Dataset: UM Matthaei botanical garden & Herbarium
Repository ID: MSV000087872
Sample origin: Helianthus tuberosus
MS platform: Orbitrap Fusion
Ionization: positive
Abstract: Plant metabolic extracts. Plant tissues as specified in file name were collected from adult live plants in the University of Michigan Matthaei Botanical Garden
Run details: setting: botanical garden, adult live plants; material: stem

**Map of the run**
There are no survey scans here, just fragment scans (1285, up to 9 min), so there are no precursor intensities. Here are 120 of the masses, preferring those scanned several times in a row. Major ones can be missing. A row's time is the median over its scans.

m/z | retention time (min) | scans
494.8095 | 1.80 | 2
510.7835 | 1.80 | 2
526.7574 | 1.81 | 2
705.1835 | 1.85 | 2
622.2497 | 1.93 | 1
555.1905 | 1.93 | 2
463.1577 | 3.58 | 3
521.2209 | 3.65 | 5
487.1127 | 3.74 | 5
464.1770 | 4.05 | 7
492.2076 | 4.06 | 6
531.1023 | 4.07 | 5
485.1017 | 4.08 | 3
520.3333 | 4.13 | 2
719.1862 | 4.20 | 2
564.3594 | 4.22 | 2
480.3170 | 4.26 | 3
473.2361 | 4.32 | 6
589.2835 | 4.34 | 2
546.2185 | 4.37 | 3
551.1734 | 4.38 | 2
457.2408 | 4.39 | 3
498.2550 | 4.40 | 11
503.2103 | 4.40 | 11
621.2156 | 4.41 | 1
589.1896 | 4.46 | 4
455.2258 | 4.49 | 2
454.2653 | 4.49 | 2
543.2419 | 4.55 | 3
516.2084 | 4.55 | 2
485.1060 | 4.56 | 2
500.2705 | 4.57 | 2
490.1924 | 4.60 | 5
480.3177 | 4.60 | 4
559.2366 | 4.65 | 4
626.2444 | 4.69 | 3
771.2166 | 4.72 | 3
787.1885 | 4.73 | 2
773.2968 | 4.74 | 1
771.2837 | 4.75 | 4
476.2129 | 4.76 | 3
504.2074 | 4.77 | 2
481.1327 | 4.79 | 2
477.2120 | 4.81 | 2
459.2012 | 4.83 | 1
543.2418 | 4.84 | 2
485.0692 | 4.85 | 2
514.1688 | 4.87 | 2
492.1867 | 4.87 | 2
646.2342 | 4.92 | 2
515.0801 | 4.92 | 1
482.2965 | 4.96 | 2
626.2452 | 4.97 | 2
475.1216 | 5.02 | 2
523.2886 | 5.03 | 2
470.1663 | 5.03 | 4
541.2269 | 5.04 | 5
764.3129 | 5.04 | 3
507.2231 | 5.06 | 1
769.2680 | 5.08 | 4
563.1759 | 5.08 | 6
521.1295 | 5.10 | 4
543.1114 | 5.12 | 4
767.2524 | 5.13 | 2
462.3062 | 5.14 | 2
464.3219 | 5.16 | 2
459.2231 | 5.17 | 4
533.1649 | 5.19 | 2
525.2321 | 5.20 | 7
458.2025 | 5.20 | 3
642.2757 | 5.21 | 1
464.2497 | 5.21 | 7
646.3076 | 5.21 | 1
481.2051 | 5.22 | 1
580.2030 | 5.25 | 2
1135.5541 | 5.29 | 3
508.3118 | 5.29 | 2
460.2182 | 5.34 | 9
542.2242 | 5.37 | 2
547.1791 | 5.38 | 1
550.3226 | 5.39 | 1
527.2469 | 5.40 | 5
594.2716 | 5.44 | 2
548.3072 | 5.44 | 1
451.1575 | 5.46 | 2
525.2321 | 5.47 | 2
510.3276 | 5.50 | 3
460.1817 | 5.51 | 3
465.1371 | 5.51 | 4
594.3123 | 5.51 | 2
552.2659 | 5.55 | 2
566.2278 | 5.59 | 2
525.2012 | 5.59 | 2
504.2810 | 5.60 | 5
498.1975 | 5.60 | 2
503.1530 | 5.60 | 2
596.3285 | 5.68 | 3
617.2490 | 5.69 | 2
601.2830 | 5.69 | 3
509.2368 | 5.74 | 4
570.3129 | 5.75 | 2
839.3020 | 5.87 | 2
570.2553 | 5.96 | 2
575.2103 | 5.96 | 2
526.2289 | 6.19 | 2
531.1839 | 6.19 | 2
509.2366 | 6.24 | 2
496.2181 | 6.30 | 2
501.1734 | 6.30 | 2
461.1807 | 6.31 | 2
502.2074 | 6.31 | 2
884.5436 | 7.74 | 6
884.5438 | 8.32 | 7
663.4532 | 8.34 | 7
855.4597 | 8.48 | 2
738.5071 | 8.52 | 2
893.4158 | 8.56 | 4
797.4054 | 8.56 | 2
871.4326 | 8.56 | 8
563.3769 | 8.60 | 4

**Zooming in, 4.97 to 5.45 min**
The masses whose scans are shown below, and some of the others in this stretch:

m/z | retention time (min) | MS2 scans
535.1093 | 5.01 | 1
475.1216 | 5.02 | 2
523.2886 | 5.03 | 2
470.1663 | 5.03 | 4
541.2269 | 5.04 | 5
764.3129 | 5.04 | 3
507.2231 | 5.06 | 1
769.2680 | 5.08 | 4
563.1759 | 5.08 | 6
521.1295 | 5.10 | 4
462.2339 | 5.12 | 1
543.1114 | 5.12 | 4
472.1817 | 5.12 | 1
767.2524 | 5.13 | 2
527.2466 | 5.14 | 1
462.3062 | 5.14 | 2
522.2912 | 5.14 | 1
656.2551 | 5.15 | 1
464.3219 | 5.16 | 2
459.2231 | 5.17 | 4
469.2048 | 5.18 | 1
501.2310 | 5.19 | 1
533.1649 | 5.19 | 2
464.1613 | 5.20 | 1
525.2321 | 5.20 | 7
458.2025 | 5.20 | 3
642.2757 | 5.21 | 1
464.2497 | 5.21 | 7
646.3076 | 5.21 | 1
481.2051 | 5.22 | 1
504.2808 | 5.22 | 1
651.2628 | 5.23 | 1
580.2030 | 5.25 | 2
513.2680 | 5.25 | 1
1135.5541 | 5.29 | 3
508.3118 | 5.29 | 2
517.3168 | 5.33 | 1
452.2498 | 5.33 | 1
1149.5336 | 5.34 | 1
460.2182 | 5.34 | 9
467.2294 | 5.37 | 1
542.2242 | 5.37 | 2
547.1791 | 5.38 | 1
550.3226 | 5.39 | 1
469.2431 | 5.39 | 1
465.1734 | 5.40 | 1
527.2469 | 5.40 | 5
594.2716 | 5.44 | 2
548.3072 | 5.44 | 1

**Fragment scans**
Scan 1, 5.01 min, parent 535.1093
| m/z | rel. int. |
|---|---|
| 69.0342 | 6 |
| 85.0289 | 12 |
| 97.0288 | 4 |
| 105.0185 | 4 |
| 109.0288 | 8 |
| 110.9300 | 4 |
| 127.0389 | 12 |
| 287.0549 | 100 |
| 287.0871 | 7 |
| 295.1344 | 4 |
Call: Likely UNII-Y21Y84KXUM, O=C(O)CC(=O)OCC1OC(Oc2c(-c3ccc(O)cc3)oc3cc(O)cc(O)c3c2=O)C(O)C(O)C1O or a close isomer (C24H22O14, [M+H]+). Estimated probability 0.74. Class: Flavonoids.
Peak formulas, by exact mass:
m/z 287.0549 C15H11O6+
m/z 127.0389 C6H7O3+
m/z 109.0288 C6H5O2+
m/z 97.0288 C5H5O2+
m/z 85.0289 C4H5O2+
m/z 69.0342 C4H5O+

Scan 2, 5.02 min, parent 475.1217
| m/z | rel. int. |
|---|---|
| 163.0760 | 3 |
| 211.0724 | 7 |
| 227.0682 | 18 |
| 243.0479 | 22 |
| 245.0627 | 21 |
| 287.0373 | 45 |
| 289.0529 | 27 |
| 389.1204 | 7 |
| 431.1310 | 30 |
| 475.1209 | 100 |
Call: Likely formula C21H24O11 ([M+Na]+, ion C21H24NaO11+). Estimated probability 0.81.
Peak formulas, by exact mass:
m/z 475.1209 C21H24NaO11+ (precursor)
m/z 431.1310 C20H24NaO9+ loss of CO2
m/z 389.1204 C18H22NaO8+ loss of C3H2O3
m/z 289.0529 C9H14NaO9+ loss of C12H10O2
m/z 287.0373 C9H12NaO9+ loss of C12H12O2
m/z 245.0627 C8H14NaO7+
m/z 243.0479 C8H12NaO7+
m/z 227.0682 C12H12NaO3+
m/z 211.0724 C12H12NaO2+
m/z 163.0760 C10H11O2+
Chance of each structure for C21H24O11 [M+Na]+:
7-Hydroxybutylidenephthalide 7-(6-malonylglucoside), CCCC=C1OC(=O)c2c(OC3OC(COC(=O)CC(=O)O)C(O)C(O)C3O)cccc21 (39%)
COc1cc(C=CCOC2OC(COC(=O)CC(=O)O)C(O)C(O)C2O)cc2ccoc12 (in silico) (3%)
something else (58%)

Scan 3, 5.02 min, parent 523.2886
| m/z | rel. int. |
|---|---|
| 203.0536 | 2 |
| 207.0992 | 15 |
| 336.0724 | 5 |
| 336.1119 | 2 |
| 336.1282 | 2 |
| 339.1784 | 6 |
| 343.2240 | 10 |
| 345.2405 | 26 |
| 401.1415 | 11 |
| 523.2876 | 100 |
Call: Likely formula C26H44O9 ([M+Na]+, ion C26H44NaO9+). Estimated probability 0.89. Class: Prenol lipids.
Peak formulas, by exact mass:
m/z 523.2876 C26H44NaO9+ (precursor)
m/z 345.2405 C20H34NaO3+ loss of C6H10O6
m/z 343.2240 C20H32NaO3+ loss of C6H12O6
m/z 339.1784 C16H28NaO6+ loss of C10H16O3
m/z 207.0992 C10H16NaO3+
m/z 203.0536 C6H12NaO6+

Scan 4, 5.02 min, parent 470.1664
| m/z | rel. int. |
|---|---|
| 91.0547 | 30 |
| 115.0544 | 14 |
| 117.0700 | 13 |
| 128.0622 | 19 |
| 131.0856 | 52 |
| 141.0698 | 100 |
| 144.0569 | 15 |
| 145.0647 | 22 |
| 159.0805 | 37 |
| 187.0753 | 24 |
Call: Comes out with scan 2, and the two masses fit one molecule, C21H24O11, as [M+Na]+ there and [M+NH4]+ here. So this ion is probably C21H28NO11+.
Peak formulas, by exact mass:
m/z 187.0753 C12H11O2+
m/z 159.0805 C11H11O+
m/z 145.0647 C10H9O+
m/z 144.0569 C10H8O+•
m/z 141.0698 C11H9+
m/z 131.0856 C10H11+
m/z 128.0622 C10H8+•
m/z 117.0700 C9H9+
m/z 115.0544 C9H7+
m/z 91.0547 C7H7+

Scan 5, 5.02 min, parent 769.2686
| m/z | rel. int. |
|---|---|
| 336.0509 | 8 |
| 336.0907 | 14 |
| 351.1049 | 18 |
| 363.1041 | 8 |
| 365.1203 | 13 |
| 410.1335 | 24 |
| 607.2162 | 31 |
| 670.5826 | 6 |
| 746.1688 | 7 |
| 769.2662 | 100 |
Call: Tentatively COc1cc(C2OC(c3cc(OC)c(OC(CO)C(O)c4ccc(OC5OC(CO)C(O)C(O)C5O)c(OC)c4)c(OC)c3)C3COCC23)ccc1O or a related isomer (C37H46O16, [M+Na]+). A better scan would help confirm this. Estimated probability 0.51.
Peak formulas, by exact mass:
m/z 769.2662 C37H46NaO16+ (precursor)
m/z 607.2162 C31H36NaO11+ loss of C6H10O5
m/z 410.1335 C21H23NaO7+•
m/z 365.1203 C16H22NaO8+
m/z 351.1049 C15H20NaO8+

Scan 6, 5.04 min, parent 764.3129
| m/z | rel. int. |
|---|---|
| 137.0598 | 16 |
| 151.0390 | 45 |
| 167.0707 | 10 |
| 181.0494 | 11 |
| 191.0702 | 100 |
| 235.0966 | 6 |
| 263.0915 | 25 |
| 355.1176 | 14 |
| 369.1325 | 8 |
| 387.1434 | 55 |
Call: Appears at about the same time as scan 5, and together they fit one molecule, C37H46O16, as [M+Na]+ there and [M+NH4]+ here. Tentatively COc1cc(C2OC(c3cc(OC)c(OC(CO)C(O)c4ccc(OC5OC(CO)C(O)C(O)C5O)c(OC)c4)c(OC)c3)C3COCC23)ccc1O or a related isomer (C37H46O16, [M+NH4]+). Estimated probability 0.52. Class: Lignan glycosides.
Peak formulas, by exact mass:
m/z 387.1434 C21H23O7+
m/z 369.1325 C21H21O6+
m/z 355.1176 C20H19O6+
m/z 263.0915 C14H15O5+
m/z 235.0966 C13H15O4+
m/z 191.0702 C11H11O3+
m/z 181.0494 C9H9O4+
m/z 167.0707 C9H11O3+
m/z 151.0390 C8H7O3+
m/z 137.0598 C8H9O2+

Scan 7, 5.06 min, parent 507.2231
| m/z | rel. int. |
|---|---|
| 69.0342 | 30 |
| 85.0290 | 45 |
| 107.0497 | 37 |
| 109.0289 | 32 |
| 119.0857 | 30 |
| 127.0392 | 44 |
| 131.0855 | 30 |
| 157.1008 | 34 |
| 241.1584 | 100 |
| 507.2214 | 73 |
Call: Ion formula probably C26H35O10+. Estimated probability 0.83.
Peak formulas, by exact mass:
m/z 507.2214 C26H35O10+ (precursor)
m/z 241.1584 C17H21O+
m/z 157.1008 C12H13+
m/z 131.0855 C10H11+
m/z 127.0392 C6H7O3+
m/z 119.0857 C9H11+
m/z 109.0289 C6H5O2+
m/z 107.0497 C7H7O+
m/z 85.0290 C4H5O2+
m/z 69.0342 C4H5O+

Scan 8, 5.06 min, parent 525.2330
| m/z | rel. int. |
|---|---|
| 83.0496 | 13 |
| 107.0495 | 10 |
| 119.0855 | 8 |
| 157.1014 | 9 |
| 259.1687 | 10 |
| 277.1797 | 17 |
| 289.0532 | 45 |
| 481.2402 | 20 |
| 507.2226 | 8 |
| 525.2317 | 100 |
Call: Likely formula C24H38O11 ([M+Na]+, ion C24H38NaO11+). A better scan would help confirm this. Estimated probability 0.91.
Peak formulas, by exact mass:
m/z 525.2317 C24H38NaO11+ (precursor)
m/z 507.2226 C24H36NaO10+ loss of H2O
m/z 481.2402 C23H38NaO9+ loss of CO2
m/z 289.0532 C9H14NaO9+
m/z 277.1797 C17H25O3+
m/z 157.1014 C12H13+
m/z 119.0855 C9H11+
m/z 107.0495 C7H7O+
m/z 83.0496 C5H7O+

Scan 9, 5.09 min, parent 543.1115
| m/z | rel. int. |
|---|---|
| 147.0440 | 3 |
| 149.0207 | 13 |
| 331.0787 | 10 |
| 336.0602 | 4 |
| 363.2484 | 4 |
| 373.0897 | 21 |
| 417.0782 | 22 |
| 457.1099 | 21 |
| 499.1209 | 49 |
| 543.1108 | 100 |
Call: Likely formula C24H24O13 ([M+Na]+, ion C24H24NaO13+). Estimated probability 0.97. Class: Cinnamic acids and derivatives.
Peak formulas, by exact mass:
m/z 543.1108 C24H24NaO13+ (precursor)
m/z 499.1209 C23H24NaO11+ loss of CO2
m/z 457.1099 C21H22NaO10+ loss of C3H2O3
m/z 417.0782 C18H18NaO10+ loss of C6H6O3
m/z 373.0897 C17H18NaO8+ loss of C7H6O5
m/z 331.0787 C15H16NaO7+
m/z 149.0207 C6H6NaO3+
m/z 147.0440 C9H7O2+

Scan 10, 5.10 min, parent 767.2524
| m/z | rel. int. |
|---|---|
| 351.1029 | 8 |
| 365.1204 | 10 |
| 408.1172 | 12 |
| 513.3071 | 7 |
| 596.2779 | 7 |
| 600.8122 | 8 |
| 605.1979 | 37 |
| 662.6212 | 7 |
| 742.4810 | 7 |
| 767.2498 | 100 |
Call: Likely formula C37H44O16 ([M+Na]+, ion C37H44NaO16+). Estimated probability 0.88. Class: 2-arylbenzofuran flavonoids. A better scan would help confirm this.
Peak formulas, by exact mass:
m/z 767.2498 C37H44NaO16+ (precursor)
m/z 605.1979 C31H34NaO11+ loss of C6H10O5
m/z 365.1204 C16H22NaO8+
m/z 351.1029 C24H15O3+

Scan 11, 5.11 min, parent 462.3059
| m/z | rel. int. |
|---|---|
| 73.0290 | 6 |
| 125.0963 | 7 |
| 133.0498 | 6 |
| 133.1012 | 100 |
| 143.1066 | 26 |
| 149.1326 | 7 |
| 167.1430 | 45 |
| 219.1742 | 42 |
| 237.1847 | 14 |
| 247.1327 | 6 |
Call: Ion formula probably C23H44NO8+. Estimated probability 0.51.
Peak formulas, by exact mass:
m/z 247.1327 C15H19O3+
m/z 237.1847 C15H25O2+
m/z 219.1742 C15H23O+
m/z 167.1430 C11H19O+
m/z 149.1326 C11H17+
m/z 143.1066 C8H15O2+
m/z 133.1012 C10H13+
m/z 133.0498 C5H9O4+
m/z 125.0963 C8H13O+
m/z 73.0290 C3H5O2+

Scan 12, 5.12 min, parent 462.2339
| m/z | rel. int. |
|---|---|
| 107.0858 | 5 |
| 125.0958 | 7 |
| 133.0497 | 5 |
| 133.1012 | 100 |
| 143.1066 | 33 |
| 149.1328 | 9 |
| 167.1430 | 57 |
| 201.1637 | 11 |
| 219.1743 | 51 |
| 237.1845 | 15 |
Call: Likely formula C21H32O10 ([M+NH4]+, ion C21H36NO10+). A better scan would help confirm this. Estimated probability 0.90.
Peak formulas, by exact mass:
m/z 237.1845 C15H25O2+
m/z 219.1743 C15H23O+
m/z 201.1637 C15H21+
m/z 167.1430 C11H19O+
m/z 149.1328 C11H17+
m/z 143.1066 C8H15O2+
m/z 133.1012 C10H13+
m/z 133.0497 C5H9O4+
m/z 125.0958 C8H13O+
m/z 107.0858 C8H11+

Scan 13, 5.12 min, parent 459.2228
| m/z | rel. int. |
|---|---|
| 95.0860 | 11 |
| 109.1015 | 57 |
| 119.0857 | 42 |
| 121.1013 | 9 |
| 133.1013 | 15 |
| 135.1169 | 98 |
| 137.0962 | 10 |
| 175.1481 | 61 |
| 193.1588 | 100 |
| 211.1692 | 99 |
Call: Tentatively CC1=CC(=O)CC(C)(C)C1CCC(C)OC1OC(COC(=O)CC(=O)O)C(O)C(O)C1O or a related isomer (C22H34O10, [M+H]+). Estimated probability 0.70. Class: Fatty Acyls.
Peak formulas, by exact mass:
m/z 211.1692 C13H23O2+
m/z 193.1588 C13H21O+
m/z 175.1481 C13H19+
m/z 137.0962 C9H13O+
m/z 135.1169 C10H15+
m/z 133.1013 C10H13+
m/z 121.1013 C9H13+
m/z 119.0857 C9H11+
m/z 109.1015 C8H13+
m/z 95.0860 C7H11+

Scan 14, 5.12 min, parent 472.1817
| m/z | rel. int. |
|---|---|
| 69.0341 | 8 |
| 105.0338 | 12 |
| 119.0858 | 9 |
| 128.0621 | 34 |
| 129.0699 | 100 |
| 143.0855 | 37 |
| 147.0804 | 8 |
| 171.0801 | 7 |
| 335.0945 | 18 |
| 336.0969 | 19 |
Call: Ion formula probably C19H31NNaO11+. This ion alone may not settle the call. Estimated probability 0.50.
Peak formulas, by exact mass:
m/z 335.0945 C11H20NaO10+ loss of C8H11NO
m/z 171.0801 C12H11O+
m/z 147.0804 C10H11O+
m/z 143.0855 C11H11+
m/z 129.0699 C10H9+
m/z 128.0621 C10H8+•
m/z 119.0858 C9H11+
m/z 105.0338 C7H5O+
m/z 69.0341 C4H5O+

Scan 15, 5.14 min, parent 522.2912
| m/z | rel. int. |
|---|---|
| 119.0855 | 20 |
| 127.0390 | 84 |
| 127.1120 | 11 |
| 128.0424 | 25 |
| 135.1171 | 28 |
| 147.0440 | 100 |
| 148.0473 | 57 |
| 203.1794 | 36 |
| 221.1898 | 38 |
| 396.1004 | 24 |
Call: Ion formula probably C24H44NO11+. Estimated probability 0.59.
Peak formulas, by exact mass:
m/z 221.1898 C15H25O+
m/z 203.1794 C15H23+
m/z 147.0440 C9H7O2+
m/z 135.1171 C10H15+
m/z 127.1120 C8H15O+
m/z 127.0390 C6H7O3+
m/z 119.0855 C9H11+

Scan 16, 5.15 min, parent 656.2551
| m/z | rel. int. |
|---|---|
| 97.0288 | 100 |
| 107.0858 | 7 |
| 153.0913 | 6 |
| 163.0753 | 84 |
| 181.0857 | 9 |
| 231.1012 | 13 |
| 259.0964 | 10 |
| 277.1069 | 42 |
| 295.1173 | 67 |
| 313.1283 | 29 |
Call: Ion formula probably C30H42NO15+. Estimated probability 0.59.
Peak formulas, by exact mass:
m/z 313.1283 C15H21O7+
m/z 295.1173 C15H19O6+
m/z 277.1069 C15H17O5+
m/z 259.0964 C15H15O4+
m/z 231.1012 C14H15O3+
m/z 181.0857 C10H13O3+
m/z 163.0753 C10H11O2+
m/z 153.0913 C9H13O2+
m/z 107.0858 C8H11+
m/z 97.0288 C5H5O2+

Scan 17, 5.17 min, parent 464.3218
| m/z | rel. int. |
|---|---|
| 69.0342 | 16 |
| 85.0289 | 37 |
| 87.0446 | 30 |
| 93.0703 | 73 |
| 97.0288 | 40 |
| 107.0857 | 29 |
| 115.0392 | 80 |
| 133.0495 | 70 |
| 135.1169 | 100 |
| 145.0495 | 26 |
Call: Likely formula C23H42O8 ([M+NH4]+, ion C23H46NO8+). Estimated probability 0.78.
Peak formulas, by exact mass:
m/z 145.0495 C6H9O4+
m/z 135.1169 C10H15+
m/z 133.0495 C5H9O4+
m/z 115.0392 C5H7O3+
m/z 107.0857 C8H11+
m/z 97.0288 C5H5O2+
m/z 93.0703 C7H9+
m/z 87.0446 C4H7O2+
m/z 85.0289 C4H5O2+
m/z 69.0342 C4H5O+

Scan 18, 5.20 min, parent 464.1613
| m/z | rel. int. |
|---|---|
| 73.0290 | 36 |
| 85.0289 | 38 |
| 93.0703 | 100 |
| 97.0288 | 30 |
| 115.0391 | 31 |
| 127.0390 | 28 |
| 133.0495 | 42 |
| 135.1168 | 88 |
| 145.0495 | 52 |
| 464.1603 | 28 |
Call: Fragments with one fitting formula: 135.1168 C10H15+, 115.0391 C5H7O3+, 97.0288 C5H5O2+, 93.0703 C7H9+, 85.0289 C4H5O2+, 73.0290 C3H5O2+. Ranked ion formulas (unconfirmed): C25H23FN3O5+, score 0.11.

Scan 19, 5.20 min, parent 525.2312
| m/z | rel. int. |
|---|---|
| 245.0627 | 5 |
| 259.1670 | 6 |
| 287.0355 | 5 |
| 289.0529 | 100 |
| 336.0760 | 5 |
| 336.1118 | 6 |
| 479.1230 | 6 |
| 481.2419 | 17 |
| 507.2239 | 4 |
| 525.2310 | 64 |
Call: Likely formula C24H38O11 ([M+Na]+, ion C24H38NaO11+). Estimated probability 0.93.
Peak formulas, by exact mass:
m/z 525.2310 C24H38NaO11+ (precursor)
m/z 507.2239 C24H36NaO10+ loss of H2O
m/z 481.2419 C23H38NaO9+ loss of CO2
m/z 289.0529 C9H14NaO9+
m/z 259.1670 C15H24NaO2+
m/z 245.0627 C8H14NaO7+

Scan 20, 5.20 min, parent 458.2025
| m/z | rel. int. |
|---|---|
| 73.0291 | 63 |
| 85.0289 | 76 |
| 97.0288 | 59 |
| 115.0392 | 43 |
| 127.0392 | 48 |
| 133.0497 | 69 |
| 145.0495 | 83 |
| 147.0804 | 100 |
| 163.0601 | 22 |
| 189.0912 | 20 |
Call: Likely formula C21H28O10 ([M+NH4]+, ion C21H32NO10+). Estimated probability 1.00.
Peak formulas, by exact mass:
m/z 189.0912 C12H13O2+
m/z 163.0601 C6H11O5+
m/z 147.0804 C10H11O+
m/z 145.0495 C6H9O4+
m/z 133.0497 C5H9O4+
m/z 127.0392 C6H7O3+
m/z 115.0392 C5H7O3+
m/z 97.0288 C5H5O2+
m/z 85.0289 C4H5O2+
m/z 73.0291 C3H5O2+

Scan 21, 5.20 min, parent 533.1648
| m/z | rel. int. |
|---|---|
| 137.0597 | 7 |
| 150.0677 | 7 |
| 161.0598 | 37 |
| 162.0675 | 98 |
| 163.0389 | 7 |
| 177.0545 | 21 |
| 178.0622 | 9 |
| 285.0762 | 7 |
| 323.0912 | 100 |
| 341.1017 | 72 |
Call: Likely formula C26H28O12 ([M+H]+, ion C26H29O12+). Estimated probability 0.92.
Peak formulas, by exact mass:
m/z 341.1017 C19H17O6+ loss of C7H12O6
m/z 323.0912 C19H15O5+
m/z 285.0762 C16H13O5+
m/z 177.0545 C10H9O3+
m/z 163.0389 C9H7O3+
m/z 162.0675 C10H10O2+•
m/z 161.0598 C10H9O2+
m/z 137.0597 C8H9O2+

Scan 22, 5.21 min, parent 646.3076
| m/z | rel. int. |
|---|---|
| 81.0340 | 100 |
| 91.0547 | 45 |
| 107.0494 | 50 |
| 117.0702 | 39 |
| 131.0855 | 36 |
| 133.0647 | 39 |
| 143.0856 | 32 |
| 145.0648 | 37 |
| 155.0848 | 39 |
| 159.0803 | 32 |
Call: Likely formula C30H44O14 ([M+NH4]+, ion C30H48NO14+). Estimated probability 0.85.
Peak formulas, by exact mass:
m/z 159.0803 C11H11O+
m/z 145.0648 C10H9O+
m/z 143.0856 C11H11+
m/z 133.0647 C9H9O+
m/z 131.0855 C10H11+
m/z 117.0702 C9H9+
m/z 107.0494 C7H7O+
m/z 91.0547 C7H7+
m/z 81.0340 C5H5O+

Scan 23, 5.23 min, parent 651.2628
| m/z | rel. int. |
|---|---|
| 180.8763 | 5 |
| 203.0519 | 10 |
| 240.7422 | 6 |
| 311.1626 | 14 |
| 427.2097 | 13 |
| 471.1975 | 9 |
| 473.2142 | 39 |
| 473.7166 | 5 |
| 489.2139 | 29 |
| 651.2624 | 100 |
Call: Appears at about the same time as scan 22, and together they fit one molecule, C30H44O14, as [M+NH4]+ there and [M+Na]+ here. That would make the ion C30H44NaO14+.
Peak formulas, by exact mass:
m/z 651.2624 C30H44NaO14+ (precursor)
m/z 489.2139 C26H33O9+
m/z 473.2142 C24H34NaO8+ loss of C6H10O6
m/z 427.2097 C23H32NaO6+
m/z 311.1626 C18H24NaO3+

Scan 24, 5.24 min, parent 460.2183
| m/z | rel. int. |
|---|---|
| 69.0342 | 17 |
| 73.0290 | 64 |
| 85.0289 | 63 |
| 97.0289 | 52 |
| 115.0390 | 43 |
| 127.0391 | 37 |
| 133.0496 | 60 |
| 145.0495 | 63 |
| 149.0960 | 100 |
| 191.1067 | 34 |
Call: Likely formula C21H30O10 ([M+NH4]+, ion C21H34NO10+). Estimated probability 0.98. Class: Fatty Acyls.
Peak formulas, by exact mass:
m/z 191.1067 C12H15O2+
m/z 149.0960 C10H13O+
m/z 145.0495 C6H9O4+
m/z 133.0496 C5H9O4+
m/z 127.0391 C6H7O3+
m/z 115.0390 C5H7O3+
m/z 97.0289 C5H5O2+
m/z 85.0289 C4H5O2+
m/z 73.0290 C3H5O2+
m/z 69.0342 C4H5O+

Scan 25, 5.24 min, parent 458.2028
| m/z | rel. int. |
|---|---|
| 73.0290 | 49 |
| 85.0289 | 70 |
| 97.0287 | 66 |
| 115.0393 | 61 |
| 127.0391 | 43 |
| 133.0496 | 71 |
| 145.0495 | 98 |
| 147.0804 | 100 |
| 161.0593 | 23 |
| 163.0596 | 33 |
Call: Likely formula C21H28O10 ([M+NH4]+, ion C21H32NO10+). Estimated probability 0.99.
Peak formulas, by exact mass:
m/z 163.0596 C6H11O5+
m/z 161.0593 C10H9O2+
m/z 147.0804 C10H11O+
m/z 145.0495 C6H9O4+
m/z 133.0496 C5H9O4+
m/z 127.0391 C6H7O3+
m/z 115.0393 C5H7O3+
m/z 97.0287 C5H5O2+
m/z 85.0289 C4H5O2+
m/z 73.0290 C3H5O2+

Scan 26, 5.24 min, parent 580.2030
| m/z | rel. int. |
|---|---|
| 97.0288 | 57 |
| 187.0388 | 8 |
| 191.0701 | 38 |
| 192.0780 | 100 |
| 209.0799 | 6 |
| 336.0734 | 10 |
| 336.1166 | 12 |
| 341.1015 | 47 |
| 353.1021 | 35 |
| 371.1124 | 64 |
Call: Likely formula C27H30O13 ([M+NH4]+, ion C27H34NO13+). Estimated probability 0.90.
Peak formulas, by exact mass:
m/z 371.1124 C20H19O7+
m/z 353.1021 C20H17O6+
m/z 341.1015 C19H17O6+
m/z 336.1166 C24H16O2+•
m/z 336.0734 C15H14NO8+
m/z 192.0780 C11H12O3+•
m/z 191.0701 C11H11O3+
m/z 187.0388 C11H7O3+
m/z 97.0288 C5H5O2+

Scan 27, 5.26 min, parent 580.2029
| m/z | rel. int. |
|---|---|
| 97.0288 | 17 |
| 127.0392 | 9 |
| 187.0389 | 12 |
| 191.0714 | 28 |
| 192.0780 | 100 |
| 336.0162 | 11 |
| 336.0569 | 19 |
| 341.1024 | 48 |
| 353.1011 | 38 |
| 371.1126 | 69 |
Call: Likely formula C27H30O13 ([M+NH4]+, ion C27H34NO13+). Estimated probability 0.89.
Peak formulas, by exact mass:
m/z 371.1126 C20H19O7+
m/z 353.1011 C20H17O6+
m/z 341.1024 C19H17O6+
m/z 336.0569 C11H14NO11+
m/z 192.0780 C11H12O3+•
m/z 191.0714 C11H11O3+
m/z 187.0389 C11H7O3+
m/z 127.0392 C6H7O3+
m/z 97.0288 C5H5O2+

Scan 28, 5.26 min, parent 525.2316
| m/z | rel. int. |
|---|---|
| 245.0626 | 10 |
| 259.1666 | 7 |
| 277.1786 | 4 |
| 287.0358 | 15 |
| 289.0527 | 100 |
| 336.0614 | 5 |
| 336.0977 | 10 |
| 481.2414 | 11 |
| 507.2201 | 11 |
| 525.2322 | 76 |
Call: Likely formula C24H38O11 ([M+Na]+, ion C24H38NaO11+). Estimated probability 0.93.
Peak formulas, by exact mass:
m/z 525.2322 C24H38NaO11+ (precursor)
m/z 507.2201 C24H36NaO10+ loss of H2O
m/z 481.2414 C23H38NaO9+ loss of CO2
m/z 289.0527 C9H14NaO9+
m/z 259.1666 C15H24NaO2+
m/z 245.0626 C8H14NaO7+

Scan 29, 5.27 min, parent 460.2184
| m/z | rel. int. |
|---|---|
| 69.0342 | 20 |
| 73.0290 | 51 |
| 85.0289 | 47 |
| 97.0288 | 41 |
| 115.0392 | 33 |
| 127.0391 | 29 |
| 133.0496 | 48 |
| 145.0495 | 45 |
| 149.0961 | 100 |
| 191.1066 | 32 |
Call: Likely formula C21H30O10 ([M+NH4]+, ion C21H34NO10+). Estimated probability 0.99. Class: Fatty Acyls.
Peak formulas, by exact mass:
m/z 191.1066 C12H15O2+
m/z 149.0961 C10H13O+
m/z 145.0495 C6H9O4+
m/z 133.0496 C5H9O4+
m/z 127.0391 C6H7O3+
m/z 115.0392 C5H7O3+
m/z 97.0288 C5H5O2+
m/z 85.0289 C4H5O2+
m/z 73.0290 C3H5O2+
m/z 69.0342 C4H5O+

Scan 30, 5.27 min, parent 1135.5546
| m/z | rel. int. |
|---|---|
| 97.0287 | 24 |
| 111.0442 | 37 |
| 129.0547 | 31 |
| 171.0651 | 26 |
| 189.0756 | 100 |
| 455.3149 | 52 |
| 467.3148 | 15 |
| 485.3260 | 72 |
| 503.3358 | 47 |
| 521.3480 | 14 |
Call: Tentatively CC(=O)OC1C(O)C(OC2C(OC(=O)C34CCC(C)(C)CC3C3=CCC5C6(C)CC(O)C(OC7OC(CO)C(O)C(O)C7O)C(CO)(CO)C6CCC5(C)C3(C)CC4O)OCC(O)C2O)OC(C)C1OC1OCC(O)C(O)C1O or a related isomer (C54H86O25, [M+H]+). Estimated probability 0.52. Class: Prenol lipids.
Peak formulas, by exact mass:
m/z 503.3358 C30H47O6+
m/z 485.3260 C30H45O5+
m/z 467.3148 C30H43O4+
m/z 455.3149 C29H43O4+
m/z 189.0756 C8H13O5+
m/z 171.0651 C8H11O4+
m/z 129.0547 C6H9O3+
m/z 111.0442 C6H7O2+
m/z 97.0287 C5H5O2+

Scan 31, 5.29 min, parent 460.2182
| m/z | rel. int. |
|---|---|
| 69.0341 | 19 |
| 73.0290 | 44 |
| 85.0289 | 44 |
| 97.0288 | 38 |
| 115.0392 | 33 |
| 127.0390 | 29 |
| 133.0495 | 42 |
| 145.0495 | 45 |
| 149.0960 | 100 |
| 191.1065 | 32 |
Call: Likely formula C21H30O10 ([M+NH4]+, ion C21H34NO10+). Estimated probability 0.99. Class: Fatty Acyls.
Peak formulas, by exact mass:
m/z 191.1065 C12H15O2+
m/z 149.0960 C10H13O+
m/z 145.0495 C6H9O4+
m/z 133.0495 C5H9O4+
m/z 127.0390 C6H7O3+
m/z 115.0392 C5H7O3+
m/z 97.0288 C5H5O2+
m/z 85.0289 C4H5O2+
m/z 73.0290 C3H5O2+
m/z 69.0341 C4H5O+

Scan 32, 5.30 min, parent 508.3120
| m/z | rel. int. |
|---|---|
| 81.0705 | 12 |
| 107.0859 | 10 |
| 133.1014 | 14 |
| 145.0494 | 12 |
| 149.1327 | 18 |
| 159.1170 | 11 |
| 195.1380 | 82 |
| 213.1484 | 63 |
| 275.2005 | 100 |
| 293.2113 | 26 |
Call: Likely formula C24H42O10 ([M+NH4]+, ion C24H46NO10+). Estimated probability 0.97. Class: Fatty Acyls.
Peak formulas, by exact mass:
m/z 275.2005 C18H27O2+
m/z 213.1484 C12H21O3+
m/z 195.1380 C12H19O2+
m/z 159.1170 C12H15+
m/z 149.1327 C11H17+
m/z 145.0494 C6H9O4+
m/z 133.1014 C10H13+
m/z 107.0859 C8H11+
m/z 81.0705 C6H9+

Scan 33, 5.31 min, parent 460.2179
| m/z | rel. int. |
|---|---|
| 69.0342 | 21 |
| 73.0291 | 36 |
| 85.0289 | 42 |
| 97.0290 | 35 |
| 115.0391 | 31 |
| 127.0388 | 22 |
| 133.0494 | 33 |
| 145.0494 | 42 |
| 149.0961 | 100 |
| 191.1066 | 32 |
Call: Likely formula C21H30O10 ([M+NH4]+, ion C21H34NO10+). Estimated probability 0.98. Class: Fatty Acyls.
Peak formulas, by exact mass:
m/z 191.1066 C12H15O2+
m/z 149.0961 C10H13O+
m/z 145.0494 C6H9O4+
m/z 133.0494 C5H9O4+
m/z 127.0388 C6H7O3+
m/z 115.0391 C5H7O3+
m/z 97.0290 C5H5O2+
m/z 85.0289 C4H5O2+
m/z 73.0291 C3H5O2+
m/z 69.0342 C4H5O+

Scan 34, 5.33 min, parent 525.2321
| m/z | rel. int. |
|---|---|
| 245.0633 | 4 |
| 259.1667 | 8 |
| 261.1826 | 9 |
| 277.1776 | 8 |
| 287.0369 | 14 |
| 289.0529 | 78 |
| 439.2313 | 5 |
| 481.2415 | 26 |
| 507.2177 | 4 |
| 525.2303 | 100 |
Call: Likely formula C24H38O11 ([M+Na]+, ion C24H38NaO11+). Estimated probability 0.95.
Peak formulas, by exact mass:
m/z 525.2303 C24H38NaO11+ (precursor)
m/z 481.2415 C23H38NaO9+ loss of CO2
m/z 439.2313 C21H36NaO8+ loss of C3H2O3
m/z 289.0529 C9H14NaO9+
m/z 287.0369 C9H12NaO9+
m/z 277.1776 C15H26NaO3+
m/z 261.1826 C15H26NaO2+
m/z 259.1667 C15H24NaO2+
m/z 245.0633 C8H14NaO7+

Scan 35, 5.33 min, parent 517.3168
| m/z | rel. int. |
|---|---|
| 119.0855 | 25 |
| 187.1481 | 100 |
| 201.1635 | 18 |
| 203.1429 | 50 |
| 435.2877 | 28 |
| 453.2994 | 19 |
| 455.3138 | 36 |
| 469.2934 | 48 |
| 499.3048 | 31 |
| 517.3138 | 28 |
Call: Likely formula C30H44O7 ([M+H]+, ion C30H45O7+). Estimated probability 0.76.
Peak formulas, by exact mass:
m/z 517.3138 C30H45O7+ (precursor)
m/z 499.3048 C30H43O6+ loss of H2O
m/z 453.2994 C29H41O4+ loss of CH2O2 + H2O
m/z 203.1429 C14H19O+
m/z 201.1635 C15H21+
m/z 187.1481 C14H19+
m/z 119.0855 C9H11+

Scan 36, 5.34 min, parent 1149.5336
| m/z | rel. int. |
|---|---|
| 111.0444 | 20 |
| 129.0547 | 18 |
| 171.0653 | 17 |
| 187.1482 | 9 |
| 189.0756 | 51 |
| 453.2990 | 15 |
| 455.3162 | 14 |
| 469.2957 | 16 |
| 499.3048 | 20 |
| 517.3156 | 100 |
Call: Likely formula C54H84O26 ([M+H]+, ion C54H85O26+). Estimated probability 0.95. Class: Prenol lipids.
Peak formulas, by exact mass:
m/z 517.3156 C30H45O7+
m/z 499.3048 C30H43O6+
m/z 469.2957 C29H41O5+
m/z 455.3162 C29H43O4+
m/z 453.2990 C29H41O4+
m/z 189.0756 C8H13O5+
m/z 187.1482 C14H19+
m/z 171.0653 C8H11O4+
m/z 129.0547 C6H9O3+
m/z 111.0444 C6H7O2+

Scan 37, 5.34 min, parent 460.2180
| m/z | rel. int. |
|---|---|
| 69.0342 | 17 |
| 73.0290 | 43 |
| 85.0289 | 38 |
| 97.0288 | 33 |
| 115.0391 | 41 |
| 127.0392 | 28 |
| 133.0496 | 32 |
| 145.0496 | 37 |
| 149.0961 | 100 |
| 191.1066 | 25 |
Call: Likely formula C21H30O10 ([M+NH4]+, ion C21H34NO10+). Estimated probability 1.00. Class: Fatty Acyls.
Peak formulas, by exact mass:
m/z 191.1066 C12H15O2+
m/z 149.0961 C10H13O+
m/z 145.0496 C6H9O4+
m/z 133.0496 C5H9O4+
m/z 127.0392 C6H7O3+
m/z 115.0391 C5H7O3+
m/z 97.0288 C5H5O2+
m/z 85.0289 C4H5O2+
m/z 73.0290 C3H5O2+
m/z 69.0342 C4H5O+

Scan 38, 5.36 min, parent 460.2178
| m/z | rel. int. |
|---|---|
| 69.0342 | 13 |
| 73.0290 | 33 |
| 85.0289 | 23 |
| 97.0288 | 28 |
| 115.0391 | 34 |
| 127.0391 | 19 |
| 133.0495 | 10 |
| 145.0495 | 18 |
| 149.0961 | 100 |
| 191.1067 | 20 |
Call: Likely formula C21H30O10 ([M+NH4]+, ion C21H34NO10+). Estimated probability 0.99. Class: Fatty Acyls.
Peak formulas, by exact mass:
m/z 191.1067 C12H15O2+
m/z 149.0961 C10H13O+
m/z 145.0495 C6H9O4+
m/z 133.0495 C5H9O4+
m/z 127.0391 C6H7O3+
m/z 115.0391 C5H7O3+
m/z 97.0288 C5H5O2+
m/z 85.0289 C4H5O2+
m/z 73.0290 C3H5O2+
m/z 69.0342 C4H5O+

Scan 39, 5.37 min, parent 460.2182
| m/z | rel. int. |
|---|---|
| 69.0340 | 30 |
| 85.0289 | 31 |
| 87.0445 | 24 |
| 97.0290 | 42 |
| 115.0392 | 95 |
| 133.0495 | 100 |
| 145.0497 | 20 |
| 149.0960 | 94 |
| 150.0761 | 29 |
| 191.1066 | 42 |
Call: Ion formula C21H34NO10+; adduct and structure open. Estimated probability 1.00.
Peak formulas, by exact mass:
m/z 191.1066 C12H15O2+
m/z 150.0761 C5H12NO4+
m/z 149.0960 C10H13O+
m/z 145.0497 C6H9O4+
m/z 133.0495 C5H9O4+
m/z 115.0392 C5H7O3+
m/z 97.0290 C5H5O2+
m/z 87.0445 C4H7O2+
m/z 85.0289 C4H5O2+
m/z 69.0340 C4H5O+

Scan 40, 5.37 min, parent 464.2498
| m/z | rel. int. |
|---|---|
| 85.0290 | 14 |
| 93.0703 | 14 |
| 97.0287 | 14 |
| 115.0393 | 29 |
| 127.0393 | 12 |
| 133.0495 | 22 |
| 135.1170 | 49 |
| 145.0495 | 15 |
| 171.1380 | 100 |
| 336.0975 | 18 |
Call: Likely formula C21H34O10 ([M+NH4]+, ion C21H38NO10+). Estimated probability 0.95.
Peak formulas, by exact mass:
m/z 171.1380 C10H19O2+
m/z 145.0495 C6H9O4+
m/z 135.1170 C10H15+
m/z 133.0495 C5H9O4+
m/z 127.0393 C6H7O3+
m/z 115.0393 C5H7O3+
m/z 97.0287 C5H5O2+
m/z 93.0703 C7H9+
m/z 85.0290 C4H5O2+

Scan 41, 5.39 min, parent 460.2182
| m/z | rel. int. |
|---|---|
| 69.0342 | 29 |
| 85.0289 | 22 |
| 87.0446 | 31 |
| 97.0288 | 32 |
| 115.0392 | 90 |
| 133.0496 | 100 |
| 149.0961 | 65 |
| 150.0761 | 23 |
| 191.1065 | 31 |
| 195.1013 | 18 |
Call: Ion formula C21H34NO10+; adduct and structure open. Estimated probability 1.00.
Peak formulas, by exact mass:
m/z 195.1013 C11H15O3+
m/z 191.1065 C12H15O2+
m/z 150.0761 C5H12NO4+
m/z 149.0961 C10H13O+
m/z 133.0496 C5H9O4+
m/z 115.0392 C5H7O3+
m/z 97.0288 C5H5O2+
m/z 87.0446 C4H7O2+
m/z 85.0289 C4H5O2+
m/z 69.0342 C4H5O+

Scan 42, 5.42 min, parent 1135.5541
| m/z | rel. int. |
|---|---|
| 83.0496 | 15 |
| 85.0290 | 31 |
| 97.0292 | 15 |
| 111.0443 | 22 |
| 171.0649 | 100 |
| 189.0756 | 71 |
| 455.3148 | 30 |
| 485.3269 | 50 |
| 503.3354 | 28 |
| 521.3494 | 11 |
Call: Tentatively CC(=O)OC1C(O)C(OC2C(OC(=O)C34CCC(C)(C)CC3C3=CCC5C6(C)CC(O)C(OC7OC(CO)C(O)C(O)C7O)C(CO)(CO)C6CCC5(C)C3(C)CC4O)OCC(O)C2O)OC(C)C1OC1OCC(O)C(O)C1O or a related isomer (C54H86O25, [M+H]+). Estimated probability 0.52. Class: Prenol lipids.
Peak formulas, by exact mass:
m/z 503.3354 C30H47O6+
m/z 485.3269 C30H45O5+
m/z 455.3148 C29H43O4+
m/z 189.0756 C8H13O5+
m/z 171.0649 C8H11O4+
m/z 111.0443 C6H7O2+
m/z 97.0292 C5H5O2+
m/z 85.0290 C4H5O2+
m/z 83.0496 C5H7O+

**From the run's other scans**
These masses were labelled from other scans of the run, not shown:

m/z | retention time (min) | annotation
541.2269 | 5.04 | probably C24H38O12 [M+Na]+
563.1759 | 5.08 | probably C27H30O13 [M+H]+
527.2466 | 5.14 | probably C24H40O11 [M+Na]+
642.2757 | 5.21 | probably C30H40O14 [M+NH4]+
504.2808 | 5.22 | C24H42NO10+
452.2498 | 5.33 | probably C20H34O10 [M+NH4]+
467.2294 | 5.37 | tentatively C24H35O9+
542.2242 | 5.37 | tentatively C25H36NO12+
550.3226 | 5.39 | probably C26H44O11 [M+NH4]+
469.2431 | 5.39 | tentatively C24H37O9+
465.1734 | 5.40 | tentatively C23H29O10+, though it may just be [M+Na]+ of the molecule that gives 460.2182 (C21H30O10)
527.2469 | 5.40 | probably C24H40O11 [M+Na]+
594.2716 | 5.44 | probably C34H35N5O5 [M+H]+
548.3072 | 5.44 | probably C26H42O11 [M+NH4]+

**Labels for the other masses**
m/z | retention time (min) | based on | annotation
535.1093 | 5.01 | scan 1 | likely UNII-Y21Y84KXUM or an isomer, C24H22O14 [M+H]+
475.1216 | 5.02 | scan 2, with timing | probably [M+Na]+ of the molecule that gives 470.1663 (C21H24O11)
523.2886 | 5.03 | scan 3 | probably C26H44O9 [M+Na]+
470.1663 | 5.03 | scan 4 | probably C21H24O11 [M+NH4]+
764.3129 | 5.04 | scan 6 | tentatively COc1cc(C2OC(c3cc(OC)c(OC(CO)C(O)c4ccc(OC5OC(CO)C(O)C(O)C5O)c(OC)c4)c(OC)c3)C3COCC23)ccc1O or an isomer, C37H46O16 [M+NH4]+
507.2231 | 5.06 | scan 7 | tentatively C26H35O10+
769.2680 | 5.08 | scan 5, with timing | probably [M+Na]+ of the molecule that gives 764.3129 (C37H46O16)
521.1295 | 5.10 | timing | probably [M+H]+ of the molecule that gives 543.1114 (C24H24O13)
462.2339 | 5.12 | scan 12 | probably C21H32O10 [M+NH4]+
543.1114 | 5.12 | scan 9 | probably C24H24O13 [M+Na]+
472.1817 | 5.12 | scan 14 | tentatively C19H31NNaO11+
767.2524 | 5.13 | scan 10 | probably C37H44O16 [M+Na]+
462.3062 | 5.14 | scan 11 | tentatively C23H44NO8+
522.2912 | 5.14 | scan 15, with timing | probably [M+NH4]+ of the molecule that gives 527.2466 (C24H40O11)
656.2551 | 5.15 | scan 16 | tentatively C30H42NO15+
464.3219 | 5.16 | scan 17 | probably C23H42O8 [M+NH4]+
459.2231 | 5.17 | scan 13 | tentatively CC1=CC(=O)CC(C)(C)C1CCC(C)OC1OC(COC(=O)CC(=O)O)C(O)C(O)C1O or an isomer, C22H34O10 [M+H]+
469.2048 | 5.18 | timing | probably [M+Na]+ of the molecule that gives 464.2497 (C21H34O10)
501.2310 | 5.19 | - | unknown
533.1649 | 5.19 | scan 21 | probably C26H28O12 [M+H]+
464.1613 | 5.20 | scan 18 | unknown
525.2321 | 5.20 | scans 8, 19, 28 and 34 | probably C24H38O11 [M+Na]+
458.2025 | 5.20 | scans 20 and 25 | probably C21H28O10 [M+NH4]+
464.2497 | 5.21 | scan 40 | probably C21H34O10 [M+NH4]+
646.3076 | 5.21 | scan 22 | probably C30H44O14 [M+NH4]+
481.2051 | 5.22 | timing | probably [M+Na]+ of the molecule that gives 459.2231 (C22H34O10)
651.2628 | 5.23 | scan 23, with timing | probably [M+Na]+ of the molecule that gives 646.3076 (C30H44O14)
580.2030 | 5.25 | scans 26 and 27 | probably C27H30O13 [M+NH4]+
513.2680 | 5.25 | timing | probably [M+Na]+ of the molecule that gives 508.3118 (C24H42O10)
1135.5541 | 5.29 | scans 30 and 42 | tentatively CC(=O)OC1C(O)C(OC2C(OC(=O)C34CCC(C)(C)CC3C3=CCC5C6(C)CC(O)C(OC7OC(CO)C(O)C(O)C7O)C(CO)(CO)C6CCC5(C)C3(C)CC4O)OCC(O)C2O)OC(C)C1OC1OCC(O)C(O)C1O or an isomer, C54H86O25 [M+H]+
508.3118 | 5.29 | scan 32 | probably C24H42O10 [M+NH4]+
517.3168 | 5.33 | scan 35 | probably C30H44O7 [M+H]+
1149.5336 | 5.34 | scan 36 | probably C54H84O26 [M+H]+
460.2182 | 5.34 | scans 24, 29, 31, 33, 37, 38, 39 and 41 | probably C21H30O10 [M+NH4]+
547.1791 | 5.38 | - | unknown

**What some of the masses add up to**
- At 5.03 min, 2 masses probably come from one molecule, C21H24O11: 470.1663 [M+NH4]+ and 475.1216 [M+Na]+.
- At 5.04 min, 2 masses probably come from one molecule, tentatively COc1cc(C2OC(c3cc(OC)c(OC(CO)C(O)c4ccc(OC5OC(CO)C(O)C(O)C5O)c(OC)c4)c(OC)c3)C3COCC23)ccc1O or an isomer (C37H46O16): 764.3129 [M+NH4]+ and 769.2680 [M+Na]+.
- At 5.12 min, 2 masses probably come from one molecule, C24H24O13: 543.1114 [M+Na]+ and 521.1295 [M+H]+.
- At 5.14 min, 2 masses probably come from one molecule, C24H40O11: 527.2466 [M+Na]+ and 522.2912 [M+NH4]+.
- At 5.17 min, 2 masses probably come from one molecule, tentatively CC1=CC(=O)CC(C)(C)C1CCC(C)OC1OC(COC(=O)CC(=O)O)C(O)C(O)C1O or an isomer (C22H34O10): 459.2231 [M+H]+ and 481.2051 [M+Na]+.
- At 5.21 min, 2 masses probably come from one molecule, C21H34O10: 464.2497 [M+NH4]+ and 469.2048 [M+Na]+.
- At 5.21 min, 2 masses probably come from one molecule, C30H44O14: 646.3076 [M+NH4]+ and 651.2628 [M+Na]+.
- At 5.29 min, 2 masses probably come from one molecule, C24H42O10: 508.3118 [M+NH4]+ and 513.2680 [M+Na]+.